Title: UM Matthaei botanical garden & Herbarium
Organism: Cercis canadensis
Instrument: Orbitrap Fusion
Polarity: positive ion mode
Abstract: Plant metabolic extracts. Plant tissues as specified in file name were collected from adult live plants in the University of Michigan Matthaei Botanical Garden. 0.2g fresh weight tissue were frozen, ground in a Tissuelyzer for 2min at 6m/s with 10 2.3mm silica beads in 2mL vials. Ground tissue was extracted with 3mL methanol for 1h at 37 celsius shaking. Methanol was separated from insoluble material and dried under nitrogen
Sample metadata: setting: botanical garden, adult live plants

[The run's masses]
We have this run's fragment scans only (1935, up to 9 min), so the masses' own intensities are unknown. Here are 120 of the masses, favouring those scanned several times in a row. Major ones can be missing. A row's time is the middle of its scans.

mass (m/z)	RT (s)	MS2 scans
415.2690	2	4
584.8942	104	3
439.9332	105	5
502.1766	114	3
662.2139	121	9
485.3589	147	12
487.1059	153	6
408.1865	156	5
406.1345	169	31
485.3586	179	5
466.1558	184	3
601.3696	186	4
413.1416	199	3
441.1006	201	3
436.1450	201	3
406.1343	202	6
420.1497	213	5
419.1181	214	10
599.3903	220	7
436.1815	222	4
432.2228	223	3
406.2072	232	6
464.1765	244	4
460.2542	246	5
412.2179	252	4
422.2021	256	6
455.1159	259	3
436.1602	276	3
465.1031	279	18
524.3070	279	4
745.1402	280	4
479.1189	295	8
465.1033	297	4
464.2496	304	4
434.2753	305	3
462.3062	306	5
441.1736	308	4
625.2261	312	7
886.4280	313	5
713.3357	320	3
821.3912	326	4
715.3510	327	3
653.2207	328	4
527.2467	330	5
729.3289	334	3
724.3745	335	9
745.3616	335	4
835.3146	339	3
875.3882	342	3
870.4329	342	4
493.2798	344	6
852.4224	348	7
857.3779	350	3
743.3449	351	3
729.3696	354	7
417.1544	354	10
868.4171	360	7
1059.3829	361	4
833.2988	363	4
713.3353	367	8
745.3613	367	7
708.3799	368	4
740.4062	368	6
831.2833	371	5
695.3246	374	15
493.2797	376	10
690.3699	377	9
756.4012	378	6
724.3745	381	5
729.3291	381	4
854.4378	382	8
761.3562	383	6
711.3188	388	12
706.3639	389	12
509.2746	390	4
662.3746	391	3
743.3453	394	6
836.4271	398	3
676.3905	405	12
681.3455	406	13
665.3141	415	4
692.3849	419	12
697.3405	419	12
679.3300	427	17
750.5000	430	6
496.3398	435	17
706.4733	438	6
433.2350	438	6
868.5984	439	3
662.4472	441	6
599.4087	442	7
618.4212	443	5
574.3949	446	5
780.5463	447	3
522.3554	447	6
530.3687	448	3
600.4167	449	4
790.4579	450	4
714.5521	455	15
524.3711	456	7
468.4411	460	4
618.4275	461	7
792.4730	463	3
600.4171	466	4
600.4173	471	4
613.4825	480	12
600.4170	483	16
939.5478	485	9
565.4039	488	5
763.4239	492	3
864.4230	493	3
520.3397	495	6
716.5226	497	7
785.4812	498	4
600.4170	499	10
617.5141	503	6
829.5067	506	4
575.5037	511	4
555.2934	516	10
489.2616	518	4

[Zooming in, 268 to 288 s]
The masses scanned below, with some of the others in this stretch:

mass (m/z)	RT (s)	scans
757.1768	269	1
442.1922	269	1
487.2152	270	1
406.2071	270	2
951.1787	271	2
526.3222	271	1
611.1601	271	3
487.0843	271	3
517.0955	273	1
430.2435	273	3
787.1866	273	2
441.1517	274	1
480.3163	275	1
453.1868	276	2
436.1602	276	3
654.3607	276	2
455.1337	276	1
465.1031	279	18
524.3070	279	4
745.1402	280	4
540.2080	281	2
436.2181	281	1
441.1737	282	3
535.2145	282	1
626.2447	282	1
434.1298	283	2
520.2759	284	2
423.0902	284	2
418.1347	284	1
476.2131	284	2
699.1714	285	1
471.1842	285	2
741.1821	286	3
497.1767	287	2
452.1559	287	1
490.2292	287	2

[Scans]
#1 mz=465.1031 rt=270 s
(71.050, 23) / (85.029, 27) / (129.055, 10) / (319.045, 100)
Composition C21H21O12+; not identified further. May be an in-source fragment.

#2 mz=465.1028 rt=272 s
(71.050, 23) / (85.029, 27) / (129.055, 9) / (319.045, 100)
Composition C21H21O12+; not identified further. May be an in-source fragment.

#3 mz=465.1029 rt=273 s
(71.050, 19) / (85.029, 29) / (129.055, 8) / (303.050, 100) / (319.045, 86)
Composition C21H21O12+; not identified further. May be an in-source fragment.

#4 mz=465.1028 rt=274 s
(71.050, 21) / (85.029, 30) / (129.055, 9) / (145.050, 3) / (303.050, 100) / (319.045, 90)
Composition C21H21O12+; not identified further. May be an in-source fragment.

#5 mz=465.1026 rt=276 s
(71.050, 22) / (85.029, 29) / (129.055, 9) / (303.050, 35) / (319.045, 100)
Composition C21H21O12+; not identified further.

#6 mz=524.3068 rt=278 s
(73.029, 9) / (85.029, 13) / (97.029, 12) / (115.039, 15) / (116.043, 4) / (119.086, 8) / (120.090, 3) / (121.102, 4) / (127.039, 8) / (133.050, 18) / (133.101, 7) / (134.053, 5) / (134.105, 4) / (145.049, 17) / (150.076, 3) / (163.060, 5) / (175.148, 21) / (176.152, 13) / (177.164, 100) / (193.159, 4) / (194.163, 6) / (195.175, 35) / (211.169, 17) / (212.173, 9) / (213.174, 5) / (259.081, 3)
Composition C24H46NO11+; not identified further. A better scan would help confirm this.
Peak assignments:
  73.029: C3H5O2+
  85.029: C4H5O2+
  97.029: C5H5O2+
  115.039: C5H7O3+
  119.086: C9H11+
  121.102: C9H13+
  127.039: C6H7O3+
  133.050: C5H9O4+
  133.101: C10H13+
  145.049: C6H9O4+
  163.060: C6H11O5+
  175.148: C13H19+
  177.164: C13H21+
  193.159: C13H21O+
  195.175: C13H23O+
  211.169: C13H23O2+

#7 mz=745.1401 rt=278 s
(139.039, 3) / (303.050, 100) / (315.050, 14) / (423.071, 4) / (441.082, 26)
Composition C37H29O17+; not identified further.

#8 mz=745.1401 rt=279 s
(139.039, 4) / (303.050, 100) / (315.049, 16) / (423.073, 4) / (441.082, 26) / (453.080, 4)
Composition C37H29O17+; not identified further.

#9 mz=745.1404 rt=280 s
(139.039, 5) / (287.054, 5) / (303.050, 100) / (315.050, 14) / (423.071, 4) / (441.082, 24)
Composition C37H29O17+; not identified further.

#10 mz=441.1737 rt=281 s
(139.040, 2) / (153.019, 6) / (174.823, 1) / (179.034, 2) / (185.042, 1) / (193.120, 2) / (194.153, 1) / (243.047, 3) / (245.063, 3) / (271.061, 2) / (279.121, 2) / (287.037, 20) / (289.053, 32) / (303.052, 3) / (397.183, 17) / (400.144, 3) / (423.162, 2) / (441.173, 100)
C19H30NaO10+; most likely C19H30O10 as [M+Na]+. No structure assigned.

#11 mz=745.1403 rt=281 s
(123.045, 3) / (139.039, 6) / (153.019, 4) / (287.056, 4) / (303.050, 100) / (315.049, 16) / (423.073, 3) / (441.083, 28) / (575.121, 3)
Tentatively O=C(OC1Cc2c(O)cc3c(c2OC1c1ccc(O)c(O)c1)C1c2c(O)cc(O)cc2OC(c2cc(O)c(O)c(O)c2)(O3)C1O)c1cc(O)c(O)c(O)c1 or a related isomer (C37H28O17, [M+H]+).
Ranked candidates for C37H28O17 [M+H]+:
  O=C(OC1Cc2c(O)cc3c(c2OC1c1ccc(O)c(O)c1)C1c2c(O)cc(O)cc2OC(c2cc(O)c(O)c(O)c2)(O3)C1O)c1cc(O)c(O)c(O)c1: 35%
  not listed: 65%
Peak assignments:
  139.039: C7H7O3+
  287.056: C15H11O6+
  303.050: C15H11O7+
  441.083: C22H17O10+

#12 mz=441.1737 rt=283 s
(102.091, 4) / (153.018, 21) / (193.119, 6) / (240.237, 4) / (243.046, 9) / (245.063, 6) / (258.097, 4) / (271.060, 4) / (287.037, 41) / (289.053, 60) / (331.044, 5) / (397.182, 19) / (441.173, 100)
Composition C19H30NaO10+; not identified further. A better scan would help confirm this.

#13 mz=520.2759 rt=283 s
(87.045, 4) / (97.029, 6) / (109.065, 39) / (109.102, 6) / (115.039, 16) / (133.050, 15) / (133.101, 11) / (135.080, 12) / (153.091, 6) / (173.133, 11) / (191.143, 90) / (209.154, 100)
Tentatively CC1=C(C=CC(C)OC2OC(CO)C(O)C(O)C2OC2OCC(O)(CO)C2O)C(C)(C)CC(=O)C1 or a related isomer (C24H38O11, [M+NH4]+). Likely class: Fatty Acyls.
Ranked candidates for C24H38O11 [M+NH4]+:
  CC1=C(C=CC(C)OC2OC(CO)C(O)C(O)C2OC2OCC(O)(CO)C2O)C(C)(C)CC(=O)C1: 16%
  CC(=O)C=CC1=C(C)CC(OC2OC(COC3OCC(O)(CO)C3O)C(O)C(O)C2O)CC1(C)C: 12%
  Eriojaposide A, CC1=CC(=O)CC(C)(C)C1C=CC(C)OC1OC(COC2OCC(O)C(O)C2O)C(O)C(O)C1O: 3%
  not listed: 69%
Peak assignments:
  87.045: C4H7O2+
  97.029: C5H5O2+
  109.065: C7H9O+
  109.102: C8H13+
  115.039: C5H7O3+
  133.050: C5H9O4+
  133.101: C10H13+
  135.080: C9H11O+
  153.091: C9H13O2+
  173.133: C13H17+
  191.143: C13H19O+
  209.154: C13H21O2+

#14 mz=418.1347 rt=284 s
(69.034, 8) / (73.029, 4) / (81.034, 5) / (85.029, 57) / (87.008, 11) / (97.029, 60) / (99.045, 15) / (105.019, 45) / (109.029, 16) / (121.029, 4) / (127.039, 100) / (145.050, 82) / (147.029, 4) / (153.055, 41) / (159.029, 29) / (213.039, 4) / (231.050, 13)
C17H24NO11+; most likely C17H20O11 as [M+NH4]+. No structure assigned. Likely class: Organooxygen compounds.
Ranked candidates for C17H20O11 [M+NH4]+:
  COC(=O)c1ccccc1OC1OC(COC(=O)CC(=O)O)C(O)C(O)C1O (in silico): 11%
  not listed: 89%
Peak assignments:
  69.034: C4H5O+
  73.029: C3H5O2+
  81.034: C5H5O+
  85.029: C4H5O2+
  87.008: C3H3O3+
  97.029: C5H5O2+
  99.045: C5H7O2+
  105.019: C3H5O4+
  109.029: C6H5O2+
  127.039: C6H7O3+
  145.050: C6H9O4+
  147.029: C5H7O5+
  153.055: C8H9O3+
  159.029: C6H7O5+
  231.050: C9H11O7+

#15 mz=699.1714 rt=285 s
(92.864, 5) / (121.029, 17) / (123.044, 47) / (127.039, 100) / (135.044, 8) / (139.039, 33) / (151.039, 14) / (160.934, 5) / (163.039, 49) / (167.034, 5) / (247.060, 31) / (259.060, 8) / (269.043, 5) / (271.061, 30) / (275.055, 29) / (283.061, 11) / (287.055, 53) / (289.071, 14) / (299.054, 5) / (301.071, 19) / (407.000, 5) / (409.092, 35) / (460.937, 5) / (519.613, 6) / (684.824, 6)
Tentatively O=C(OC1Cc2c(O)cc(O)c(C3c4c(O)cc(O)cc4OC(c4ccc(O)c(O)c4)C3O)c2OC1c1ccc(O)c(O)c1)c1ccc(O)cc1 or a related isomer (C37H30O14, [M+H]+).
Peak assignments:
  121.029: C7H5O2+
  123.044: C7H7O2+
  127.039: C6H7O3+
  135.044: C8H7O2+
  139.039: C7H7O3+
  151.039: C8H7O3+
  163.039: C9H7O3+
  167.034: C8H7O4+
  259.060: C14H11O5+
  271.061: C15H11O5+
  283.061: C16H11O5+
  287.055: C15H11O6+
  289.071: C15H13O6+
  301.071: C16H13O6+
  409.092: C22H17O8+

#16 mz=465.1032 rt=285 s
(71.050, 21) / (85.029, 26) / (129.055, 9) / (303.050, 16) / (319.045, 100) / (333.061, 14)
Composition C21H21O12+; not identified further.

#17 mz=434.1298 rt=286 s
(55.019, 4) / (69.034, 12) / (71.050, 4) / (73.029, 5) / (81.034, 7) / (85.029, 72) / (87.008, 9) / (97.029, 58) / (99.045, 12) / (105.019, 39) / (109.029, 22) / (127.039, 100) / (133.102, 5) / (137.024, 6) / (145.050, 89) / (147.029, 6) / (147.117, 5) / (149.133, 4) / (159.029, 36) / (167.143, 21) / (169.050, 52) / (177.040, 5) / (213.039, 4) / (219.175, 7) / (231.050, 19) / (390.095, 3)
C17H24NO12+; most likely C17H20O12 as [M+NH4]+. No structure assigned.
Peak assignments:
  69.034: C4H5O+
  71.050: C4H7O+
  73.029: C3H5O2+
  81.034: C5H5O+
  85.029: C4H5O2+
  87.008: C3H3O3+
  97.029: C5H5O2+
  99.045: C5H7O2+
  105.019: C3H5O4+
  109.029: C6H5O2+
  127.039: C6H7O3+
  133.102: C10H13+
  137.024: C7H5O3+
  145.050: C6H9O4+
  147.029: C5H7O5+
  147.117: C11H15+
  149.133: C11H17+
  159.029: C6H7O5+
  167.143: C11H19O+
  169.050: C8H9O4+
  177.040: C6H9O6+
  231.050: C9H11O7+

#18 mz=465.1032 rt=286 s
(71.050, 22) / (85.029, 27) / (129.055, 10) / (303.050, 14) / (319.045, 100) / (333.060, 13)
Composition C21H21O12+; not identified further.

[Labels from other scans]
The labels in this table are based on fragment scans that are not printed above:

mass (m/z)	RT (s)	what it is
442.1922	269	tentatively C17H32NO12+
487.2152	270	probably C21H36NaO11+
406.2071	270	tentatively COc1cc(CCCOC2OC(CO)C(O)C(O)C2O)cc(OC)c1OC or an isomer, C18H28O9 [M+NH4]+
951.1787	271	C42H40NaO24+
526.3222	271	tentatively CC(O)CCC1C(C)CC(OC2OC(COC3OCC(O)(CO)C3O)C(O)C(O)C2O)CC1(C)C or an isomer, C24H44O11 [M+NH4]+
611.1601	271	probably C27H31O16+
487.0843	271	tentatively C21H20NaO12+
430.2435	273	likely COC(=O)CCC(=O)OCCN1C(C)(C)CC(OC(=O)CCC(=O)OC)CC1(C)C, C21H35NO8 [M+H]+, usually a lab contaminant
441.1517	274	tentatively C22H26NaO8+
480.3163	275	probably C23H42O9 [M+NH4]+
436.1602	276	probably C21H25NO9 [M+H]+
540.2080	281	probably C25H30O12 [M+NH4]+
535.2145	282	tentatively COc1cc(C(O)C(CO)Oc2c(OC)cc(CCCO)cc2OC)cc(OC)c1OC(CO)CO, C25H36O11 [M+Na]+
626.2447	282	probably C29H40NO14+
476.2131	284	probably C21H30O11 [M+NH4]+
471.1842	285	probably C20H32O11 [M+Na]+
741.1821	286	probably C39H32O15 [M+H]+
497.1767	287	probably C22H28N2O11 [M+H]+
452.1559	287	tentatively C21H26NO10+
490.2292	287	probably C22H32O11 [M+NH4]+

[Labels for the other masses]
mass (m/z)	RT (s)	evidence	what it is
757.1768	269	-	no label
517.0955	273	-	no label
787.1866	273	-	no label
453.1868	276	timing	probably [M+NH4]+ of the molecule that gives 436.1602 (C21H25NO9)
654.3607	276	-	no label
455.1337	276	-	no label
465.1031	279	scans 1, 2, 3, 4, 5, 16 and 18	probably C21H21O12+
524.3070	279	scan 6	probably C24H46NO11+
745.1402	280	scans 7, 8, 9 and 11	tentatively O=C(OC1Cc2c(O)cc3c(c2OC1c1ccc(O)c(O)c1)C1c2c(O)cc(O)cc2OC(c2cc(O)c(O)c(O)c2)(O3)C1O)c1cc(O)c(O)c(O)c1 or an isomer, C37H28O17 [M+H]+
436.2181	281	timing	probably [M+NH4]+ of the molecule that gives 441.1737 (C19H30O10)
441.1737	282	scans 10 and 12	probably C19H30O10 [M+Na]+
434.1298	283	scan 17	probably C17H20O12 [M+NH4]+
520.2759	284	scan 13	tentatively CC1=C(C=CC(C)OC2OC(CO)C(O)C(O)C2OC2OCC(O)(CO)C2O)C(C)(C)CC(=O)C1 or an isomer, C24H38O11 [M+NH4]+
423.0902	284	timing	probably [M+Na]+ of the molecule that gives 418.1347 (C17H20O11)
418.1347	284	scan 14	probably C17H20O11 [M+NH4]+
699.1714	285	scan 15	tentatively O=C(OC1Cc2c(O)cc(O)c(C3c4c(O)cc(O)cc4OC(c4ccc(O)c(O)c4)C3O)c2OC1c1ccc(O)c(O)c1)c1ccc(O)cc1 or an isomer, C37H30O14 [M+H]+

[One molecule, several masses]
- At 276 s, 2 masses probably come from one molecule, C21H25NO9: 436.1602 [M+H]+ and 453.1868 [M+NH4]+.
- At 282 s, 2 masses probably come from one molecule, C19H30O10: 441.1737 [M+Na]+ and 436.2181 [M+NH4]+.
- At 284 s, 2 masses probably come from one molecule, C17H20O11: 418.1347 [M+NH4]+ and 423.0902 [M+Na]+.